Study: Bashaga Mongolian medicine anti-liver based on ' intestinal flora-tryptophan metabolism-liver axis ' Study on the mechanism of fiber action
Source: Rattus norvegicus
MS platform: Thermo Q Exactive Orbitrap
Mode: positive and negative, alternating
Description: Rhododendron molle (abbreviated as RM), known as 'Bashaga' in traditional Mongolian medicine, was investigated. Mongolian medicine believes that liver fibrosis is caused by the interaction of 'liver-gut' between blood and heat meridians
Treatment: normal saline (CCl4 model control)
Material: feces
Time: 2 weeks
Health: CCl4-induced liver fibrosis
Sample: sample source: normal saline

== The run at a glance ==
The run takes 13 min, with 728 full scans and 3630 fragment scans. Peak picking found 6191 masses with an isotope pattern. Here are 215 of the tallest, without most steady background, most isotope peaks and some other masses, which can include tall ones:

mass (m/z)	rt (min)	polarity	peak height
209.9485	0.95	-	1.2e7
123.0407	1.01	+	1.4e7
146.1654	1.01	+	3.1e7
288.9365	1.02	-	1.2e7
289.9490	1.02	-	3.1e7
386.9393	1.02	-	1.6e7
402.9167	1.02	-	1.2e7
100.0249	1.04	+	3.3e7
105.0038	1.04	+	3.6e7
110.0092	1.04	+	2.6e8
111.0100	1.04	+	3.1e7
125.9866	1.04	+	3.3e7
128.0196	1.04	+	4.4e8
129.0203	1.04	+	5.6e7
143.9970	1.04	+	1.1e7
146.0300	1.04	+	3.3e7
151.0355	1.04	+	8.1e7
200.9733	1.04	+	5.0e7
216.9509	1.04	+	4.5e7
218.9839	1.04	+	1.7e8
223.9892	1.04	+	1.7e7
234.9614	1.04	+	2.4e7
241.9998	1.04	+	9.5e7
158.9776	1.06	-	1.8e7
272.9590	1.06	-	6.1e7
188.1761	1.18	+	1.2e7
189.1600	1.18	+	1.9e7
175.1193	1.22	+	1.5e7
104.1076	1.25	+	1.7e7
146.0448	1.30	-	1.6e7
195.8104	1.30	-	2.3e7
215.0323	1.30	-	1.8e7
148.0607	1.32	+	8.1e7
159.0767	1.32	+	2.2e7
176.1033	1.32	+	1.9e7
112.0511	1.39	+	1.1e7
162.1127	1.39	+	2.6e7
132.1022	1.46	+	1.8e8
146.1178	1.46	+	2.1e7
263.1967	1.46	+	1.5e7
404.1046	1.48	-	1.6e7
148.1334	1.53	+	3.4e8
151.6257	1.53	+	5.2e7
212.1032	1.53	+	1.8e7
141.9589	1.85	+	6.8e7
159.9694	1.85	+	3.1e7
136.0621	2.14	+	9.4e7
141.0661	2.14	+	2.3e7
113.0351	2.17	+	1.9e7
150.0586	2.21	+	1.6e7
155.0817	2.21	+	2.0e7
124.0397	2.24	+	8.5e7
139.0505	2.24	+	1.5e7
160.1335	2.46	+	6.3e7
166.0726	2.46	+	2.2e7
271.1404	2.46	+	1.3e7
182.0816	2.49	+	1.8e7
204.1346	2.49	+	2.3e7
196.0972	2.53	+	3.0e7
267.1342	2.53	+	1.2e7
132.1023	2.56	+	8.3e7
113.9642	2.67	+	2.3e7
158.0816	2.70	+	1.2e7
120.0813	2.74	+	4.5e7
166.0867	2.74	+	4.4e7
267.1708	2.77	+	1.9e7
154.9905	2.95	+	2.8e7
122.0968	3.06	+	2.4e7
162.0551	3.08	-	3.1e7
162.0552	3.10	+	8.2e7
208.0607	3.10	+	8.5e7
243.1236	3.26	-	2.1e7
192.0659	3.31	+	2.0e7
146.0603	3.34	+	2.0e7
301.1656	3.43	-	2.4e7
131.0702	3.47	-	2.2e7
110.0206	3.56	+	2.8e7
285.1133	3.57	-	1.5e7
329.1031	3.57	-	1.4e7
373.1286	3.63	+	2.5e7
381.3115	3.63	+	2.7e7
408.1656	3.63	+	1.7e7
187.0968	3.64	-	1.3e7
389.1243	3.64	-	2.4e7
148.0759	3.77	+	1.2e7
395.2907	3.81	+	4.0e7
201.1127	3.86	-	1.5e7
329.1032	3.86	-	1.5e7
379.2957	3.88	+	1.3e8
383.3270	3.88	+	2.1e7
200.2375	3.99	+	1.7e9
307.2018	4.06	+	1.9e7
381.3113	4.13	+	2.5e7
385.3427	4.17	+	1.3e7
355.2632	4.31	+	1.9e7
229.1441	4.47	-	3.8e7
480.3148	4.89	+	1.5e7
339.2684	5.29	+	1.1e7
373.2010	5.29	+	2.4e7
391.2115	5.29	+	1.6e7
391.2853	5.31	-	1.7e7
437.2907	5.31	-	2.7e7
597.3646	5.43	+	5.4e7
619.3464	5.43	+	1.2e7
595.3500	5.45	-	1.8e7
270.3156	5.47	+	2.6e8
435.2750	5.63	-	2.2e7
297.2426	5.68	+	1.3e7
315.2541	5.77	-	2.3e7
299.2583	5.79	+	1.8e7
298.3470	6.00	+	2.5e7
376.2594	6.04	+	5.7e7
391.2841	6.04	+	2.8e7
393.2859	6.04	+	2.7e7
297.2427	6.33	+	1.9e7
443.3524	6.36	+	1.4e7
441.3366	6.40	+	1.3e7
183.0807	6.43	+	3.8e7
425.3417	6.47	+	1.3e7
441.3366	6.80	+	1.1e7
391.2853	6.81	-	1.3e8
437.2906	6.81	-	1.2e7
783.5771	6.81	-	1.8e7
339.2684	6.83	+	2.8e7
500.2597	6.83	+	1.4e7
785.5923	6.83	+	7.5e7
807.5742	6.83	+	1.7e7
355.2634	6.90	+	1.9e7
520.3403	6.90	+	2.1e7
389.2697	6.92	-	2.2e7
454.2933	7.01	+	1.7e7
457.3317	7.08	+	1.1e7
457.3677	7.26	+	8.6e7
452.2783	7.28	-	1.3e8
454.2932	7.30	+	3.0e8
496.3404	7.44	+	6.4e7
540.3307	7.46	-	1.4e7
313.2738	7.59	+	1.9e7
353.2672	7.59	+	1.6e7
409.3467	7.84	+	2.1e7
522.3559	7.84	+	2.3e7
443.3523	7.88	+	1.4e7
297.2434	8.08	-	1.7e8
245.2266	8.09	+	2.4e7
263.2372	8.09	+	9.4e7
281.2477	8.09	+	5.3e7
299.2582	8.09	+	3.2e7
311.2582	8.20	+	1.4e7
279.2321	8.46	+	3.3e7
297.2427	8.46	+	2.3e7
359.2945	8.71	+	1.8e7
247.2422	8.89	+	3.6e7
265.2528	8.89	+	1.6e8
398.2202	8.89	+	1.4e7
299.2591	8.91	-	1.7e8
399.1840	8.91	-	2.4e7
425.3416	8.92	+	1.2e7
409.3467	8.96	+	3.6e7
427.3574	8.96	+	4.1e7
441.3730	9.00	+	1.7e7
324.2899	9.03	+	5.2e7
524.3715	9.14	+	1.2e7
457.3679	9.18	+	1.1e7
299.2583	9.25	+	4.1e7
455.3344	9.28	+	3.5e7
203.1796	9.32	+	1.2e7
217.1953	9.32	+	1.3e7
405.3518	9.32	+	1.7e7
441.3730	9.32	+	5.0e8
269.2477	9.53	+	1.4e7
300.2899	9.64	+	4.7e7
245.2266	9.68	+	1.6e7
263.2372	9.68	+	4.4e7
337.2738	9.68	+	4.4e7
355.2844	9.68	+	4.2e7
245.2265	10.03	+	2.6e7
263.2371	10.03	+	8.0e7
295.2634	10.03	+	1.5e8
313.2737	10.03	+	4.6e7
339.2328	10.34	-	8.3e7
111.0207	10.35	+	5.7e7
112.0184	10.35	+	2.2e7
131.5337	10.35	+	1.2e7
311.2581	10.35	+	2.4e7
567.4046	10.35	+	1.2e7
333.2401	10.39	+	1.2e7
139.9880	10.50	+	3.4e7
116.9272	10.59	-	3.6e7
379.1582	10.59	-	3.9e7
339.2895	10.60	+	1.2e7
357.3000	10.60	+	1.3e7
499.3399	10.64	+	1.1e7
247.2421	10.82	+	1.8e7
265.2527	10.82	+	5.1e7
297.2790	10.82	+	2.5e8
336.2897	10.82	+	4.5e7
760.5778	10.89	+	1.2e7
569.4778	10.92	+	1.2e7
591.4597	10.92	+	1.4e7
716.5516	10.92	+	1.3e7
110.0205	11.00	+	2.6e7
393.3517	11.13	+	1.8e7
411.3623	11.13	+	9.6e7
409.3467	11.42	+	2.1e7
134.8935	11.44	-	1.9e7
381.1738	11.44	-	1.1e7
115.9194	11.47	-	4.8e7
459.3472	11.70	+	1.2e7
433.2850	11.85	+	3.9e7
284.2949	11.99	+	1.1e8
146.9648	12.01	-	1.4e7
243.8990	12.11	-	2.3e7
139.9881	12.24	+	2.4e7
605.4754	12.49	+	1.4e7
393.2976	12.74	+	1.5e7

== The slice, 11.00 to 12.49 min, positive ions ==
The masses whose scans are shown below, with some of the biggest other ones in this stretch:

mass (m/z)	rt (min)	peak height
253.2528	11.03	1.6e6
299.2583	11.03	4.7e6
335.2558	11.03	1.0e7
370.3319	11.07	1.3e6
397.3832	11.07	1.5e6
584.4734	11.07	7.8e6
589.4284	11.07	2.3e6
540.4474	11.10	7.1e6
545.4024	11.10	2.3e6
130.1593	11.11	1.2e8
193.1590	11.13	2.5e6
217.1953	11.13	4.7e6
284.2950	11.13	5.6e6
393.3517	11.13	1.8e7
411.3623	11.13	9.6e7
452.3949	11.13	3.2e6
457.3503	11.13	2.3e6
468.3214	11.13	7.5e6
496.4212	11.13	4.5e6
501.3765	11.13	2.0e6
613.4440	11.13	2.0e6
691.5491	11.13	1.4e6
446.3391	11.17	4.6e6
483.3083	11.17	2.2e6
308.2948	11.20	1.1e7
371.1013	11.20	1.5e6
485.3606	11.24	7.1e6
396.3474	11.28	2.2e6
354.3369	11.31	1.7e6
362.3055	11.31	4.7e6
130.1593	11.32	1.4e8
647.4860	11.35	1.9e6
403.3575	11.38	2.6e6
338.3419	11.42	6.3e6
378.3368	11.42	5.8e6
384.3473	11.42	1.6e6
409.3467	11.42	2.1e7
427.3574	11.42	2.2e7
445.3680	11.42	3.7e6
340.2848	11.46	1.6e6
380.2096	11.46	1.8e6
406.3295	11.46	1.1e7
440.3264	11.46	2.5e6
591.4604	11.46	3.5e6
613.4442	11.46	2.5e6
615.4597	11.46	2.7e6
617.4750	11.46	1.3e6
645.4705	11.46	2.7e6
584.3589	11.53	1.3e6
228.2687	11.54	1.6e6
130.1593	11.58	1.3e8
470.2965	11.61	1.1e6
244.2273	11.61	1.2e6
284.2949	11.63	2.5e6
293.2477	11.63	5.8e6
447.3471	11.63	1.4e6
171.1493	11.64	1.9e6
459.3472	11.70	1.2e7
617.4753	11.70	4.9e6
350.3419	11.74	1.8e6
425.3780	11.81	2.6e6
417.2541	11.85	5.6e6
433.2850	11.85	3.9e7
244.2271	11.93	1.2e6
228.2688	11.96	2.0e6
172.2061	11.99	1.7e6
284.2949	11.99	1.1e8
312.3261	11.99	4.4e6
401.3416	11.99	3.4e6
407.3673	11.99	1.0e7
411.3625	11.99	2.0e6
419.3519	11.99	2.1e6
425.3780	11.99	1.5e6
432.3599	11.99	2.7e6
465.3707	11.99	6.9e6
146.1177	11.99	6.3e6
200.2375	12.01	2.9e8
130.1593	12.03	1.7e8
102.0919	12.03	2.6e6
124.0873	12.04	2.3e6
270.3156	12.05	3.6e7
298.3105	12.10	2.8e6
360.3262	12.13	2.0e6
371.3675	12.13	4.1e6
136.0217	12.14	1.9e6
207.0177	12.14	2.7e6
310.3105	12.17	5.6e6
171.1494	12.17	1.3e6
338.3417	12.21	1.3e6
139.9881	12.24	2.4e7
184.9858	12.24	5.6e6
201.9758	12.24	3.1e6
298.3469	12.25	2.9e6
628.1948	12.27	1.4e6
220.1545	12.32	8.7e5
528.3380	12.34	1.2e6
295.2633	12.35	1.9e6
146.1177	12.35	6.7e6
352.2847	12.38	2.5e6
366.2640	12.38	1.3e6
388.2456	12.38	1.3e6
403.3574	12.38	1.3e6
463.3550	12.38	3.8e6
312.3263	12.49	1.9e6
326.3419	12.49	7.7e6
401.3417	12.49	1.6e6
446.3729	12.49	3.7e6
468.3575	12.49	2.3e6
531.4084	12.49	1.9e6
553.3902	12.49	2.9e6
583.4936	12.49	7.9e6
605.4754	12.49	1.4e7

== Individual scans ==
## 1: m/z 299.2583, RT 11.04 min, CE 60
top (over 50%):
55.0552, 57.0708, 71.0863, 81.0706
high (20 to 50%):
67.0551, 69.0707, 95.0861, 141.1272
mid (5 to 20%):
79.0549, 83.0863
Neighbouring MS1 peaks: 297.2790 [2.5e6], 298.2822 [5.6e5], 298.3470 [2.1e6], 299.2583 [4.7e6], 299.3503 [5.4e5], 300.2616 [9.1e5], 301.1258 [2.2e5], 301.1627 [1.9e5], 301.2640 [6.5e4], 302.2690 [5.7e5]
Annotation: Assigned product ions: 81.0706 C6H9+, 57.0708 C4H9+, 55.0552 C4H7+. Likely formula C18H34O3 ([M+H]+, ion C18H35O3+). (p = 0.79) Likely class: Fatty Acyls.

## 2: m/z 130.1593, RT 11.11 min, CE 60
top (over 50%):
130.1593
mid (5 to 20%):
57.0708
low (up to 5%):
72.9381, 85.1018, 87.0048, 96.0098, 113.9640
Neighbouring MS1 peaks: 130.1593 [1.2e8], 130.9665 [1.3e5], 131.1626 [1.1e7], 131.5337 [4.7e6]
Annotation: Mass differences fit C2H7N to 85.1018. Best ion formula, uncertain: C8H20N+.

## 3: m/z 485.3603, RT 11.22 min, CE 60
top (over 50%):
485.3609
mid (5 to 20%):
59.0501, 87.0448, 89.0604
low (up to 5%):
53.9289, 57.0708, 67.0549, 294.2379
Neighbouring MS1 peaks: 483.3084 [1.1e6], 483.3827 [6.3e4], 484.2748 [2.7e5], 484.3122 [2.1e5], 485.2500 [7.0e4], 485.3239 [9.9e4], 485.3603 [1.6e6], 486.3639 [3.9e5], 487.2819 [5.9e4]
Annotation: Low-mass fragments fit 89.0604 C4H9O2+, 87.0448 C4H7O2+, 67.0549 C5H7+.

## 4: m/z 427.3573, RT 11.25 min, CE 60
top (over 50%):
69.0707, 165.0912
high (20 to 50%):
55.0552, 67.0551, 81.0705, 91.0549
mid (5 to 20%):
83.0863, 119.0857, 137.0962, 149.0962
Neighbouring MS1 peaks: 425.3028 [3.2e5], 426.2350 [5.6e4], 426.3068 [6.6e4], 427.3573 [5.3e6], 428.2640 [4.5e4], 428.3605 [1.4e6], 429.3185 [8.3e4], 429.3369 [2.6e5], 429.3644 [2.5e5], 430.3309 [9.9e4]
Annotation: [M+H]+ of C29H46O2; a weak lead is CC(C)=CCCC(C)=CCCC(C)CCCC1(C)CCc2c(C)c(O)c(C)c(C)c2O1 or something close to it. (p = 0.51). Likely class: Prenol lipids.
Ranked candidates for C29H46O2 [M+H]+: 0.29 CC(C)=CCCC(C)=CCCC(C)CCCC1(C)CCc2c(C)c(O)c(C)c(C)c2O1; 0.71 none of these

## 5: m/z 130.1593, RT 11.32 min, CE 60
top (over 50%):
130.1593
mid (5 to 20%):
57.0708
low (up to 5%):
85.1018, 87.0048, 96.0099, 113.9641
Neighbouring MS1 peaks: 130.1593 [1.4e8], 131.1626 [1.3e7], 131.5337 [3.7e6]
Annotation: Peaks explained: 85.1018 C6H13+, 57.0708 C4H9+. Composition C8H20N+; not identified further.

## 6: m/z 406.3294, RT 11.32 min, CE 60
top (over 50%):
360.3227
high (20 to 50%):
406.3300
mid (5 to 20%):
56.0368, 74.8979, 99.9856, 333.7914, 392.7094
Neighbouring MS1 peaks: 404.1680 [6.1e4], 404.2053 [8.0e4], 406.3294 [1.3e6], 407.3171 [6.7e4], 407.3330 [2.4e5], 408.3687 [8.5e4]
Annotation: Composition C23H45NNaO3+; not identified further. This scan alone may not settle the call.

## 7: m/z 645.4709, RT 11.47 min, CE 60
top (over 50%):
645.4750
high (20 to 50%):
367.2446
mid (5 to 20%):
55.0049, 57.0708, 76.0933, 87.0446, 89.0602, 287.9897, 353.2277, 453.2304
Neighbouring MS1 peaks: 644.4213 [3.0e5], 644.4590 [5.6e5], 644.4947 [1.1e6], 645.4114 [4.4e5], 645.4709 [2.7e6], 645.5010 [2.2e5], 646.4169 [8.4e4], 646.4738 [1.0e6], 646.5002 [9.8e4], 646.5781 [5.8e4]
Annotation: Best ion formula, uncertain: C37H66NaO7+.

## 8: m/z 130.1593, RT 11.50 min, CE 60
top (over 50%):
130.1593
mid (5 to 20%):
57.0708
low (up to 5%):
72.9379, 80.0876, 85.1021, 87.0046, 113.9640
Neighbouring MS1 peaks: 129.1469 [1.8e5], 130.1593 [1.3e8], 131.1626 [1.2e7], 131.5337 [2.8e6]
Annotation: Mass differences fit C2H7N to 85.1021. Best ion formula, uncertain: C8H20N+. (p = 0.57)

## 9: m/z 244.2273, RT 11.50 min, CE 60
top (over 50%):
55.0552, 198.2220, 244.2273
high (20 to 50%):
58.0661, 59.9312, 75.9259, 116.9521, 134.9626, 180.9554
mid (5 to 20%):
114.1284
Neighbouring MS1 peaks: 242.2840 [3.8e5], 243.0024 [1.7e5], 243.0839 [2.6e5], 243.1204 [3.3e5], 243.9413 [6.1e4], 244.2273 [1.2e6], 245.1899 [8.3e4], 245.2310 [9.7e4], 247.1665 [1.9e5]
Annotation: Mass differences fit CH2O2 to 198.2220. Likely formula C14H29NO2 ([M+H]+, ion C14H30NO2+). (p = 0.73). Likely class: Carboxylic acids and derivatives.
Ranked candidates for C14H29NO2 [M+H]+: 0.05 CCCCCCCNC(CCCCC)C(=O)O (in silico); 0.05 CCCCCCNC(CCCCCC)C(=O)O (in silico); 0.90 none of these

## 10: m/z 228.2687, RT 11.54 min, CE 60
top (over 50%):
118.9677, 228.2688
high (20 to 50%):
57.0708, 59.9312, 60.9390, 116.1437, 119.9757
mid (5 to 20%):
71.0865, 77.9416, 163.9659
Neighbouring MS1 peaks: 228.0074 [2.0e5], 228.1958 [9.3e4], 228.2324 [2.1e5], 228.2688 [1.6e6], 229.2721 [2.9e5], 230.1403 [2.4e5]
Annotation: Assigned product ions: 116.1437 C7H18N+, 71.0865 C5H11+, 57.0708 C4H9+. Best ion formula, uncertain: C15H34N+.

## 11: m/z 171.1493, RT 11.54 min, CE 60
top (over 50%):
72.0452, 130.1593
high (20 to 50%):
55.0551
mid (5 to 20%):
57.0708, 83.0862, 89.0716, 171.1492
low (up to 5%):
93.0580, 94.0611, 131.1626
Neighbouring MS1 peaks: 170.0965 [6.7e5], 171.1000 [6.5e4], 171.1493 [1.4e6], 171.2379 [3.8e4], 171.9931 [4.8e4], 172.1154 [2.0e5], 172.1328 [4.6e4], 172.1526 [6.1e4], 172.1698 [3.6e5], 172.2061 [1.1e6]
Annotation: Tentatively 3-Cyclohexyl-1,1-dimethylurea, CN(C)C(=O)NC1CCCCC1 (C9H18N2O, [M+H]+).

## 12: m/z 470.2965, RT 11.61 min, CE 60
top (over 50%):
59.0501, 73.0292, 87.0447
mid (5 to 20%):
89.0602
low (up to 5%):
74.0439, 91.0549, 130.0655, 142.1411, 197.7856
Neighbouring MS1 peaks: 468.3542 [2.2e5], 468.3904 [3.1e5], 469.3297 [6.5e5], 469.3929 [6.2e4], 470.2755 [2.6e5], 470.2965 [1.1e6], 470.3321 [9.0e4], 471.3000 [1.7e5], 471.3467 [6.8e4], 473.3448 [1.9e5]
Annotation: Best ion formula, uncertain: C21H44NO10+. (p = 0.57)

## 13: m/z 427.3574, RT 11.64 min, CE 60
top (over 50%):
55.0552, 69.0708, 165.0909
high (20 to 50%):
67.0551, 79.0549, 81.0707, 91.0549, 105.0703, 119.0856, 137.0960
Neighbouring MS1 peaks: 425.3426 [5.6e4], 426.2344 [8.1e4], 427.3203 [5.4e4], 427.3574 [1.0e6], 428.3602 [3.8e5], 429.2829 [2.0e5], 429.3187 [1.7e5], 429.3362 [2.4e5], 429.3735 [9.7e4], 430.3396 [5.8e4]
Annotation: Assigned ions: 69.0708 C5H9+, 55.0552 C4H7+. Composition C29H47O2+; not identified further. (p = 0.98)

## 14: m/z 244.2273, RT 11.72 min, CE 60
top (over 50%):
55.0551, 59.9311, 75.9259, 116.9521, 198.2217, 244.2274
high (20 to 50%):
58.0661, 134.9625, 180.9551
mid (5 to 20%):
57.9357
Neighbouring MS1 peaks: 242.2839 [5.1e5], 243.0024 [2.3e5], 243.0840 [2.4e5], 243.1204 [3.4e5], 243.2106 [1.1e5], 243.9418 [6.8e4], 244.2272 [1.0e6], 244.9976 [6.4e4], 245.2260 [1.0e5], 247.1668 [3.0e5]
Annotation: Mass differences fit CH2O2 to 198.2217. Peaks explained: 198.2217 C13H28N+, 55.0551 C4H7+. Likely formula C14H29NO2 ([M+H]+, ion C14H30NO2+).

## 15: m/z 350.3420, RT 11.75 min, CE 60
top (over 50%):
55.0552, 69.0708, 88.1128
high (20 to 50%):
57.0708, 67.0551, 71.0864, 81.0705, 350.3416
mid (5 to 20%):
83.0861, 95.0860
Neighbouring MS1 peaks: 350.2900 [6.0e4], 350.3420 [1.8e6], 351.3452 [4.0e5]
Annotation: Likely amylamine-C18:2, CCCCCC=CCC=CCCCCCCCC(=O)NCCCCC or a close isomer (C23H43NO, [M+H]+). (p = 0.84). Likely class: Fatty Acyls.
Ranked candidates for C23H43NO [M+H]+: 0.34 amylamine-C18:2, CCCCCC=CCC=CCCCCCCCC(=O)NCCCCC; 0.66 none of these

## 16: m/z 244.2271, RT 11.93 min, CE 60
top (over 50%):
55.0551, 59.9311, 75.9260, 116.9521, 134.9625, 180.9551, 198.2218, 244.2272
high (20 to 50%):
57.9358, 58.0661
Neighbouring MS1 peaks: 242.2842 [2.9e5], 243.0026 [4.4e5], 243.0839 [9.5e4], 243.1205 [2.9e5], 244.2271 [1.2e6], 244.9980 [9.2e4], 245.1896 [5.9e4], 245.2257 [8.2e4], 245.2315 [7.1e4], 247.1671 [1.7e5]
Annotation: Mass differences fit CH2O2 to 198.2218. Likely formula C14H29NO2 ([M+H]+, ion C14H30NO2+). Much of the strong signal is not assigned to this ion.

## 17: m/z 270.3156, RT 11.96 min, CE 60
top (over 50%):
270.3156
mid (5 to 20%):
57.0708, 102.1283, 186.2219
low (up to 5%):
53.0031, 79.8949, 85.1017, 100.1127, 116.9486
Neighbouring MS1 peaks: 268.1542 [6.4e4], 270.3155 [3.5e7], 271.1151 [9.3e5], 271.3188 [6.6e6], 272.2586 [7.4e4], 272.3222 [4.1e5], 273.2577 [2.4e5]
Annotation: Assigned product ions: 186.2219 C12H28N+, 57.0708 C4H9+. Composition C18H40N+; not identified further. (p = 1.00) Likely class: Organonitrogen compounds.

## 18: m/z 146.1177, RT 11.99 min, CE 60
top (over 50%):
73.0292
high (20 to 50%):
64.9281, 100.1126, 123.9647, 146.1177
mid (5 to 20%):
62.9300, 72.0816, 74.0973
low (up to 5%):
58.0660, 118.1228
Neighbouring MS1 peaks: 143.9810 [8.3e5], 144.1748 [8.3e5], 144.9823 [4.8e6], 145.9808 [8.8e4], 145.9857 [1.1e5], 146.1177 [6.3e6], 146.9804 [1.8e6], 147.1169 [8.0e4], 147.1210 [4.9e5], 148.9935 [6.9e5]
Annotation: Peaks explained: 100.1126 C6H14N+, 73.0292 C3H5O2+. Composition C7H16NO2+; not identified further. (p = 1.00)

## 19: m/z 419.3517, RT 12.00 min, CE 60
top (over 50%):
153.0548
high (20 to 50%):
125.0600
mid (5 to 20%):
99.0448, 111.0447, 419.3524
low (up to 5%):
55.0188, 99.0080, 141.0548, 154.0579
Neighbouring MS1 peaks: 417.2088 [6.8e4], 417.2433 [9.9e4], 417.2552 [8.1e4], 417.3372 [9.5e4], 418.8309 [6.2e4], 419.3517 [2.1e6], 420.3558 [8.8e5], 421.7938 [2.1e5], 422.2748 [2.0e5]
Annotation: Likely formula C27H46O3 ([M+H]+, ion C27H47O3+). (p = 0.89).
Ranked candidates for C27H46O3 [M+H]+: 0.08 CCCCCCCCCCCCCCCCCCCCC1=CC(=O)C=C(OC)C1=O (in silico); 0.04 COc1c(O)cc(O)cc1CCC(C)CCCC(C)CCCC(C)CCC=C(C)C; 0.88 none of these

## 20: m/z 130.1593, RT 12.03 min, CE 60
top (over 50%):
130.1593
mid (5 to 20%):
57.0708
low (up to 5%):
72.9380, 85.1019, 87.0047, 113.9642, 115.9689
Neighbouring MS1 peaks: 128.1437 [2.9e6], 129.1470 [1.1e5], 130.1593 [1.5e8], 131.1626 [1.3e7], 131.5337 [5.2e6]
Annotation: Mass differences fit C2H7N to 85.1019. Fragment formulas: 85.1019 C6H13+, 57.0708 C4H9+. Best ion formula, uncertain: C8H20N+. (p = 0.57)

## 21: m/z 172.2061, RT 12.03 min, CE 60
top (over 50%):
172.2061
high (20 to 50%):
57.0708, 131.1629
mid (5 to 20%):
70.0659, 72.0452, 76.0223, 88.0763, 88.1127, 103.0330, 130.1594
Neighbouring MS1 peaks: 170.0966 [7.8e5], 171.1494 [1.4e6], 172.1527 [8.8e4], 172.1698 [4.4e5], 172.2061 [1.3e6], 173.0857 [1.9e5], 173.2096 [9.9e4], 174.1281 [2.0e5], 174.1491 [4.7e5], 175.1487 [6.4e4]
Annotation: Mass differences fit C3H6 to 130.1594. Fragments: 88.1127 C5H14N+, 57.0708 C4H9+. Likely formula C11H25N ([M+H]+, ion C11H26N+).

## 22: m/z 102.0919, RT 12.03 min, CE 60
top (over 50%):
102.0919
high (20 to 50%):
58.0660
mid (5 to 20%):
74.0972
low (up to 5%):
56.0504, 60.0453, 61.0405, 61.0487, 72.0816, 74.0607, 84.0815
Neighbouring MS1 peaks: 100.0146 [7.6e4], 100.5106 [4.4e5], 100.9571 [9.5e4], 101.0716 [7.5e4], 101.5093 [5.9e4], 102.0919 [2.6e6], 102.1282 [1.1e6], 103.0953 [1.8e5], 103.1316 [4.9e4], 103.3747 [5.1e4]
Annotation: Composition C5H12NO+; not identified further. (p = 1.00)

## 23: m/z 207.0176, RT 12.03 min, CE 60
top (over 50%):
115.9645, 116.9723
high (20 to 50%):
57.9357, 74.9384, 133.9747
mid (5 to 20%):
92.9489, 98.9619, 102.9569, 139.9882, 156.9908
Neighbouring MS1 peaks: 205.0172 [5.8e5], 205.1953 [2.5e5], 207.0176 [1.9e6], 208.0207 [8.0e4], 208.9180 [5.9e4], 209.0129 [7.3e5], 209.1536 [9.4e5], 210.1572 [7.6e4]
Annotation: Likely inorganic or metal-containing ion. (p = 0.80)

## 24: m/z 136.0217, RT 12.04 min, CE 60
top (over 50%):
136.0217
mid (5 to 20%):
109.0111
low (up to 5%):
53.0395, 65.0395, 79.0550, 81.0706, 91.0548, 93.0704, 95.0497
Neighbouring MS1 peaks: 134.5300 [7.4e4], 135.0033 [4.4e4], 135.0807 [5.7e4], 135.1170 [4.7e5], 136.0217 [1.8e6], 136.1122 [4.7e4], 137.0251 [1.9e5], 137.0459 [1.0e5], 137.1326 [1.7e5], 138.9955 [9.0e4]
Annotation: Assigned product ions: 109.0111 C6H5S+, 65.0395 C5H5+. Composition C7H6NS+; not identified further. (p = 1.00) Likely class: Benzothiazoles.

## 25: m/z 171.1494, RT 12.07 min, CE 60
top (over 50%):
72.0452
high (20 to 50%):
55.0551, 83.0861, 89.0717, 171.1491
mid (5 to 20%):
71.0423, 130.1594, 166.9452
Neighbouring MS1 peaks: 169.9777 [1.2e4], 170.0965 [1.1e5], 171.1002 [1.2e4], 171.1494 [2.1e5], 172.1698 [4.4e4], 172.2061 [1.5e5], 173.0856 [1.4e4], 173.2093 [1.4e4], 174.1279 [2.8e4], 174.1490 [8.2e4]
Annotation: Assigned product ions: 89.0717 C3H9N2O+, 72.0452 C3H6NO+, 55.0551 C4H7+. Likely formula C9H18N2O ([M+H]+, ion C9H19N2O+). (p = 0.87).
Ranked candidates for C9H18N2O [M+H]+: 0.27 3-Cyclohexyl-1,1-dimethylurea, CN(C)C(=O)NC1CCCCC1; 0.73 none of these

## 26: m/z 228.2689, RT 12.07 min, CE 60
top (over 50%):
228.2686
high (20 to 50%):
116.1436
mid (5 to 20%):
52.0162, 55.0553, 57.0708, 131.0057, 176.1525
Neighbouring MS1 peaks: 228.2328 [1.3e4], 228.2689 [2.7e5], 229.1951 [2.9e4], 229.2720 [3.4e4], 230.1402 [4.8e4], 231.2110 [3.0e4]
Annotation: Composition C15H34N+; not identified further. (p = 1.00) Likely class: Organonitrogen compounds.

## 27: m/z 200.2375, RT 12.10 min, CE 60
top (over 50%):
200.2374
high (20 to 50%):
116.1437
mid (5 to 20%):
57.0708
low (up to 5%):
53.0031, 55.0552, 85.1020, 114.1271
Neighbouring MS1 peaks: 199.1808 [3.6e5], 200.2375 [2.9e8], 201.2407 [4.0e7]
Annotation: Fragment formulas: 116.1437 C7H18N+, 85.1020 C6H13+, 57.0708 C4H9+. Composition C13H30N+; not identified further. (p = 1.00) Likely class: Organonitrogen compounds.

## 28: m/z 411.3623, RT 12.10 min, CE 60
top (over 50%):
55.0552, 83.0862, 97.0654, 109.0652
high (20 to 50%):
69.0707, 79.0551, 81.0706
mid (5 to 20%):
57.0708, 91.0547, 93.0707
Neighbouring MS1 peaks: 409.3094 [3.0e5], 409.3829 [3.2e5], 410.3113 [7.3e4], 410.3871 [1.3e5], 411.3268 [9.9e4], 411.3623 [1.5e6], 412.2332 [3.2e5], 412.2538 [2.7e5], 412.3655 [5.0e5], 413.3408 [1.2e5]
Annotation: Assigned ions: 109.0652 C7H9O+, 97.0654 C6H9O+, 83.0862 C6H11+, 81.0706 C6H9+, 69.0707 C5H9+, 55.0552 C4H7+. Tentatively Stigmasta-4,22-dien-3-one, CCC(C=CC(C)C1CCC2C3CCC4=CC(=O)CCC4(C)C3CCC12C)C(C)C (C29H46O, [M+H]+). (p = 0.56). Likely class: Steroids and steroid derivatives.
Ranked candidates for C29H46O [M+H]+: 0.56 Stigmasta-4,22-dien-3-one, CCC(C=CC(C)C1CCC2C3CCC4=CC(=O)CCC4(C)C3CCC12C)C(C)C; 0.44 none of these

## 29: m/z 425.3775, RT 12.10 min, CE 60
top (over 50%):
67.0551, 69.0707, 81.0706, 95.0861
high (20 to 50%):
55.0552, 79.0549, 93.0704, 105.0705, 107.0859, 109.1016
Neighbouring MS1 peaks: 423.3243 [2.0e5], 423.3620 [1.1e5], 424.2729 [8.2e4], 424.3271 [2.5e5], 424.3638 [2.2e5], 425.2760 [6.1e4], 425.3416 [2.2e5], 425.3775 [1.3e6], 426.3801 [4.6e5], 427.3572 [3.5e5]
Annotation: Composition C30H49O+; not identified further. (p = 1.00)

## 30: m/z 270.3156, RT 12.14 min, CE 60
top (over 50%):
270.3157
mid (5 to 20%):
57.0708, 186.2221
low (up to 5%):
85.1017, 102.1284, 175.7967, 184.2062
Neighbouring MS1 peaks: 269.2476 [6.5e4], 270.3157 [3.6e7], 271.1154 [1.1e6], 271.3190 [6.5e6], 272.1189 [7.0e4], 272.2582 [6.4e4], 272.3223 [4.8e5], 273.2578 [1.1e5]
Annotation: Peaks explained: 186.2221 C12H28N+, 184.2062 C12H26N+, 102.1284 C6H16N+, 85.1017 C6H13+, 57.0708 C4H9+. Composition C18H40N+; not identified further. (p = 1.00)

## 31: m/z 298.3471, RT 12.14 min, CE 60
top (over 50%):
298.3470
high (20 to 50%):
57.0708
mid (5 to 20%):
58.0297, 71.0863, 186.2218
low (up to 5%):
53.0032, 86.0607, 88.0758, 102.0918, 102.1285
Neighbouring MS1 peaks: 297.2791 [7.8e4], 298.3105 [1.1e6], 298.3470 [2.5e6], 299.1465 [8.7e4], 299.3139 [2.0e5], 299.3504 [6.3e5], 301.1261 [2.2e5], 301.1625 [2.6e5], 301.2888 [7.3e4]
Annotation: Composition C20H44N+; not identified further. (p = 1.00) Likely class: Organonitrogen compounds.

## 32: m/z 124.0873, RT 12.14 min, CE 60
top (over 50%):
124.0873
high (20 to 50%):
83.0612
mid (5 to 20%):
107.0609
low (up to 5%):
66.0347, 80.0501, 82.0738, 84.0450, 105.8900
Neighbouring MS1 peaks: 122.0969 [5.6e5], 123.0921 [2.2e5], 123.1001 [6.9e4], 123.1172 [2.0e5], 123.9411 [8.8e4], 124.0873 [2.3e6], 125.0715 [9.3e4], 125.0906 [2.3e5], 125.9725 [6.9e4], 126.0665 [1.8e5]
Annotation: Assigned product ions: 107.0609 C6H7N2+, 83.0612 C4H7N2+, 80.0501 C5H6N+, 66.0347 C4H4N+. Composition C6H10N3+; not identified further. (p = 1.00)

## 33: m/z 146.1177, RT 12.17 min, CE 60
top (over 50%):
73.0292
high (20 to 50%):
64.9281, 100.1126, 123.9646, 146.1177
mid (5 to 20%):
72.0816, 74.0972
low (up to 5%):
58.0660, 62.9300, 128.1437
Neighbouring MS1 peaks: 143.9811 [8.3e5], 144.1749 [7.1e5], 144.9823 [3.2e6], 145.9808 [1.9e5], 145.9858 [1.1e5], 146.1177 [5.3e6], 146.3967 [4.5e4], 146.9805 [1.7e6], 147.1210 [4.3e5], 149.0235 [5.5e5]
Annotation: Composition C7H16NO2+; not identified further. (p = 1.00)

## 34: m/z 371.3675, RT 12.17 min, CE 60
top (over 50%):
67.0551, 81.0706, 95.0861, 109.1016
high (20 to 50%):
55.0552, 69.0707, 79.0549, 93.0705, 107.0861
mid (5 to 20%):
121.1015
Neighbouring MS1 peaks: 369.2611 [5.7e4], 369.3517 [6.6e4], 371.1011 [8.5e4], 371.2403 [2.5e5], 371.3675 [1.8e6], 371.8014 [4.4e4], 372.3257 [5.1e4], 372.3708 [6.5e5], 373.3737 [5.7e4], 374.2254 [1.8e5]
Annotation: Composition C27H47+; not identified further. (p = 0.90)

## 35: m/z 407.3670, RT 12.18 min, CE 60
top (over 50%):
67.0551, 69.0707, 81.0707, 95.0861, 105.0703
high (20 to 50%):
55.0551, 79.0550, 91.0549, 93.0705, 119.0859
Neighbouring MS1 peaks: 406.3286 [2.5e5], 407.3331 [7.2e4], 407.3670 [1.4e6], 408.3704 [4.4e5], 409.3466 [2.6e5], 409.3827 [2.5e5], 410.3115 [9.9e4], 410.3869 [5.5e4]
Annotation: Composition C30H47+; not identified further. (p = 0.91)

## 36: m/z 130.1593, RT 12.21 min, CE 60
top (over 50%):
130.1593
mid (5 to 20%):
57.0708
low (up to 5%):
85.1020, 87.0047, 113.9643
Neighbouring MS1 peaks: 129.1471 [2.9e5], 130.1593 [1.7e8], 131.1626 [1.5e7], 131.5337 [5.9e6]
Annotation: Composition C8H20N+; not identified further. (p = 0.97) Likely class: Organonitrogen compounds.

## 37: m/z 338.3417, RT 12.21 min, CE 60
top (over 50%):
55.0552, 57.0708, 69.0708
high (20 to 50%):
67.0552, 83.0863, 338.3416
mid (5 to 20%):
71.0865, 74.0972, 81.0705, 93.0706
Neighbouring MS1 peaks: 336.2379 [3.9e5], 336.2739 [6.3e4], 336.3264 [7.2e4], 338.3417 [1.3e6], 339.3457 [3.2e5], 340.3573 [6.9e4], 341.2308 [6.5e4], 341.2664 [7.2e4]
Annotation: Assigned ions: 83.0863 C6H11+, 69.0708 C5H9+, 57.0708 C4H9+, 55.0552 C4H7+. Likely formula C22H43NO ([M+H]+, ion C22H44NO+). (p = 0.93) Likely class: Fatty Acyls.

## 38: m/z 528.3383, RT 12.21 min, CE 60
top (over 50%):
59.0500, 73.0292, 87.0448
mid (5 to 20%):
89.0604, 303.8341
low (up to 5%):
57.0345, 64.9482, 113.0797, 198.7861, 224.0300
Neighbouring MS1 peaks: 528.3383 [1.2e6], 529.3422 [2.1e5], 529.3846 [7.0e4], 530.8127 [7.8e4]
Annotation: Assigned product ions: 89.0604 C4H9O2+, 87.0448 C4H7O2+, 73.0292 C3H5O2+, 59.0500 C3H7O+, 57.0345 C3H5O+. Likely formula C24H46O11 ([M+NH4]+, ion C24H50NO11+). (p = 0.95)

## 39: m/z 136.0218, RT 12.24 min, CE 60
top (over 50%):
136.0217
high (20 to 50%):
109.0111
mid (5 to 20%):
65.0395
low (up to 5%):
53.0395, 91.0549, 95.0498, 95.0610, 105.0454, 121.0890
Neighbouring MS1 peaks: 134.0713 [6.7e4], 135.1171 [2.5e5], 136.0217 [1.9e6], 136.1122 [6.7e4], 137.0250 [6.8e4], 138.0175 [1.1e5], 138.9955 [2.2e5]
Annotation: Peaks explained: 109.0111 C6H5S+, 65.0395 C5H5+. Composition C7H6NS+; not identified further. (p = 1.00) Likely class: Benzothiazoles.

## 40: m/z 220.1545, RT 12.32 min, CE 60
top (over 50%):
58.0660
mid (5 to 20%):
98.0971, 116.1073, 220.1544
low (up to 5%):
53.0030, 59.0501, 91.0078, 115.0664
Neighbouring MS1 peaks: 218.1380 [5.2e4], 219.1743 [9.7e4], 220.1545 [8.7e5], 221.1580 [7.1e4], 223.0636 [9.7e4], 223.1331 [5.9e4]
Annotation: Composition C10H22NO4+; not identified further. (p = 0.99)

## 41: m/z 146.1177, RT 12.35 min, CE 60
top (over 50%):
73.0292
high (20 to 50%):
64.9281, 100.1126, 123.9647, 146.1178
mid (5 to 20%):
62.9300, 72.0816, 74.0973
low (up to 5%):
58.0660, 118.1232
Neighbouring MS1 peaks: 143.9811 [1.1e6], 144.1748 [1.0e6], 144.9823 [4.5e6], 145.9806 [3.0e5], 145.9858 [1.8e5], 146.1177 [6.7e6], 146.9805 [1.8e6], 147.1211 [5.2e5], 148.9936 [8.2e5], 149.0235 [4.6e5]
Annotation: Composition C7H16NO2+; not identified further. (p = 1.00)

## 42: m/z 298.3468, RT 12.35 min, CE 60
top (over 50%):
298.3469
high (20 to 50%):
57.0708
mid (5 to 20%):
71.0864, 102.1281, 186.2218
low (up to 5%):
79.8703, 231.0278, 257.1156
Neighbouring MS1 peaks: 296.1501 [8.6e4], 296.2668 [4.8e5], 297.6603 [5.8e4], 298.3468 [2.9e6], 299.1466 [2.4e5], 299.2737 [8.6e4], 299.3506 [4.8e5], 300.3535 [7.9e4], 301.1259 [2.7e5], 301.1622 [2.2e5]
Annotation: Assigned ions: 186.2218 C12H28N+, 102.1281 C6H16N+, 71.0864 C5H11+, 57.0708 C4H9+. Composition C20H44N+; not identified further. (p = 1.00)

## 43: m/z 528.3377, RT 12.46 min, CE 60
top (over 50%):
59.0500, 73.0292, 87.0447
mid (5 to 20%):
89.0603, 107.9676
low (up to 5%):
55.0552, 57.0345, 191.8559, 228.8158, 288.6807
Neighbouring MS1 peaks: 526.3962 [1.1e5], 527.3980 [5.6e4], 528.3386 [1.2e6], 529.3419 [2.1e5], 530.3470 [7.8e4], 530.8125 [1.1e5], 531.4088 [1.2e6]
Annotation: Likely formula C24H46O11 ([M+NH4]+, ion C24H50NO11+). (p = 0.96)

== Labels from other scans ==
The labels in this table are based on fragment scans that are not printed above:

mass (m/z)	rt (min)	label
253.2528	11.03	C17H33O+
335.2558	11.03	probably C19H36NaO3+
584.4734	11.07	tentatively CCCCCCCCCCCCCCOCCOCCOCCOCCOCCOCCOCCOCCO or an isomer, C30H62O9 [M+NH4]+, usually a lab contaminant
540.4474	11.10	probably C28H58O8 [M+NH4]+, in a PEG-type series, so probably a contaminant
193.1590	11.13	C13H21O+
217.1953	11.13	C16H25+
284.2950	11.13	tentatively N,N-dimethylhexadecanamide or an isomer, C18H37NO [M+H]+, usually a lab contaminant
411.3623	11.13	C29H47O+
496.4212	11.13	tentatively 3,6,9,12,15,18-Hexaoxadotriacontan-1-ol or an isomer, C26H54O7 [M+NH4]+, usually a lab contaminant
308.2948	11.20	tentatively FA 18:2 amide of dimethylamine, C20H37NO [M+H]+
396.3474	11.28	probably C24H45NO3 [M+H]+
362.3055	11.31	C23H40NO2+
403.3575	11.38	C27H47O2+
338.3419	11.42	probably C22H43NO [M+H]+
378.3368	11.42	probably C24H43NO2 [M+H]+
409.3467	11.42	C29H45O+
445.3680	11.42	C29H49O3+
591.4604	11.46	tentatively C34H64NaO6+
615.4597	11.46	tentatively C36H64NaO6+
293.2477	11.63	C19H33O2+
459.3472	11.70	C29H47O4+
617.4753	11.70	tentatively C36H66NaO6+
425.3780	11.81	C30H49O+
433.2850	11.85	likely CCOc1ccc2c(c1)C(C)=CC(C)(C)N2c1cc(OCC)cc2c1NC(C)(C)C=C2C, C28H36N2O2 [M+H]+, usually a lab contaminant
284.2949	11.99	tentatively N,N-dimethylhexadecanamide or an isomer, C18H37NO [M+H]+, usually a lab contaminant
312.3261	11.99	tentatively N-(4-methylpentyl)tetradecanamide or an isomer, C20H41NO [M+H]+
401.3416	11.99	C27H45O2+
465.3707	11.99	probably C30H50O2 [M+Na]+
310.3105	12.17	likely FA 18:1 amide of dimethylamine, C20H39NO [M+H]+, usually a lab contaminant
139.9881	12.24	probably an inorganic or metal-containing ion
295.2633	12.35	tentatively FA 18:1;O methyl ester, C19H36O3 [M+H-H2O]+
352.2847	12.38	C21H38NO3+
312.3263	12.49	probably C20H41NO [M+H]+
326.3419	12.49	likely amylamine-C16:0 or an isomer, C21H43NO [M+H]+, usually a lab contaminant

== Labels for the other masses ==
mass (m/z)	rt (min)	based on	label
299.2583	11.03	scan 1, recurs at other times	probably C18H34O3 [M+H]+ (perhaps background, or a peak's tail)
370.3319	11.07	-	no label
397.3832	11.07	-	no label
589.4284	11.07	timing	probably [M+Na]+ of the molecule that gives 584.4734 (tentatively CCCCCCCCCCCCCCOCCOCCOCCOCCOCCOCCOCCOCCO or an isomer), usually a lab contaminant
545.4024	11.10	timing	probably [M+Na]+ of the molecule that gives 540.4474 (C28H58O8), in a PEG-type series, so probably a contaminant
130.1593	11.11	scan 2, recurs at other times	tentatively C8H20N+ (perhaps background, or a peak's tail)
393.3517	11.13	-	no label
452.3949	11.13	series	likely an ethoxylated polymer, in a series 44.026 Da apart in neutral mass
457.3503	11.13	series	likely an ethoxylated polymer, in a series 44.026 Da apart in neutral mass
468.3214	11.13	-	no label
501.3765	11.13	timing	probably [M+Na]+ of the molecule that gives 496.4212 (tentatively 3,6,9,12,15,18-Hexaoxadotriacontan-1-ol or an isomer), usually a lab contaminant
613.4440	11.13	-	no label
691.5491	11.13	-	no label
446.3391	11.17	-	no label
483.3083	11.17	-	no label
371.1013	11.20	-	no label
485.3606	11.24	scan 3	no label
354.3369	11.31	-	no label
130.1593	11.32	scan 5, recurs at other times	probably C8H20N+ (perhaps background, or a peak's tail)
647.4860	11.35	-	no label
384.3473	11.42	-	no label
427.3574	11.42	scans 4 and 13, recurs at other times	tentatively CC(C)=CCCC(C)=CCCC(C)CCCC1(C)CCc2c(C)c(O)c(C)c(C)c2O1 or an isomer, C29H46O2 [M+H]+ (perhaps background, or a peak's tail)
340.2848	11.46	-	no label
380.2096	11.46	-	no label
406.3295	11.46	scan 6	probably C23H45NNaO3+
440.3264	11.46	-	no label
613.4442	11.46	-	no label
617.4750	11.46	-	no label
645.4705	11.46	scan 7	tentatively C37H66NaO7+
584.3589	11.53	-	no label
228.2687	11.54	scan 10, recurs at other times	tentatively C15H34N+ (perhaps background, or a peak's tail)
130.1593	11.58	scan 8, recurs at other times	tentatively C8H20N+ (perhaps background, or a peak's tail)
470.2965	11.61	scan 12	tentatively C21H44NO10+
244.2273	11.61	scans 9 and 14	probably C14H29NO2 [M+H]+
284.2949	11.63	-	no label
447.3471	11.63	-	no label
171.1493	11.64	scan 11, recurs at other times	tentatively 3-Cyclohexyl-1,1-dimethylurea, C9H18N2O [M+H]+ (perhaps background, or a peak's tail)
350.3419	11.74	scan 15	likely amylamine-C18:2 or an isomer, C23H43NO [M+H]+
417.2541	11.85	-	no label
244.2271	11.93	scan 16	probably C14H29NO2 [M+H]+ (the spectrum may be mixed)
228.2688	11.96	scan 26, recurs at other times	C15H34N+ (perhaps background, or a peak's tail)
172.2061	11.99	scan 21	probably C11H25N [M+H]+
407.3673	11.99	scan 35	C30H47+
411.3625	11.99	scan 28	tentatively Stigmasta-4,22-dien-3-one, C29H46O [M+H]+
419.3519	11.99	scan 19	probably C27H46O3 [M+H]+
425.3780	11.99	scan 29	C30H49O+
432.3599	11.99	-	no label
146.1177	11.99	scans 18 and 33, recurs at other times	C7H16NO2+ (perhaps background, or a peak's tail)
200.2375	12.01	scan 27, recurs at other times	C13H30N+ (perhaps background, or a peak's tail)
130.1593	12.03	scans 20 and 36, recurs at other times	tentatively C8H20N+ (perhaps background, or a peak's tail)
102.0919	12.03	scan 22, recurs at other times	C5H12NO+ (perhaps background, or a peak's tail)
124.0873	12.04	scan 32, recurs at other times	C6H10N3+ (perhaps background, or a peak's tail)
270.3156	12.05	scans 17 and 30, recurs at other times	C18H40N+ (perhaps background, or a peak's tail)
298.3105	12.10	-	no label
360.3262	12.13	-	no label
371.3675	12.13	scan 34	C27H47+
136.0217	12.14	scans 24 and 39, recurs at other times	C7H6NS+ (perhaps background, or a peak's tail)
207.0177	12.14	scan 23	probably an inorganic or metal-containing ion
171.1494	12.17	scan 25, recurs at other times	probably C9H18N2O [M+H]+ (perhaps background, or a peak's tail)
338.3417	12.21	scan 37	probably C22H43NO [M+H]+
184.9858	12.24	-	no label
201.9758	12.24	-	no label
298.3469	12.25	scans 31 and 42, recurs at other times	C20H44N+ (perhaps background, or a peak's tail)
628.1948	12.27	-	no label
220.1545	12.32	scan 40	C10H22NO4+
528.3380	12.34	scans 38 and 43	probably C24H46O11 [M+NH4]+
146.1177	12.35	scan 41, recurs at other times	C7H16NO2+ (perhaps background, or a peak's tail)
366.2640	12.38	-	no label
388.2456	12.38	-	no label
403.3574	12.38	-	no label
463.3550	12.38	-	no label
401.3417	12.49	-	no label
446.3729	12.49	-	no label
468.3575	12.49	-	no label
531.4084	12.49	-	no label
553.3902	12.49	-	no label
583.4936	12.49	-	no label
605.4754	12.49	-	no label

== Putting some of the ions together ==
- At 11.07 min, 2 masses probably come from one molecule, tentatively CCCCCCCCCCCCCCOCCOCCOCCOCCOCCOCCOCCOCCO or an isomer (C30H62O9), usually a lab contaminant: 584.4734 [M+NH4]+ and 589.4284 [M+Na]+.
- At 11.10 min, 2 masses probably come from one molecule, C28H58O8, in a PEG-type series, so probably a contaminant: 540.4474 [M+NH4]+ and 545.4024 [M+Na]+.
- At 11.13 min, 2 masses probably come from one molecule, tentatively 3,6,9,12,15,18-Hexaoxadotriacontan-1-ol or an isomer (C26H54O7), usually a lab contaminant: 496.4212 [M+NH4]+ and 501.3765 [M+Na]+.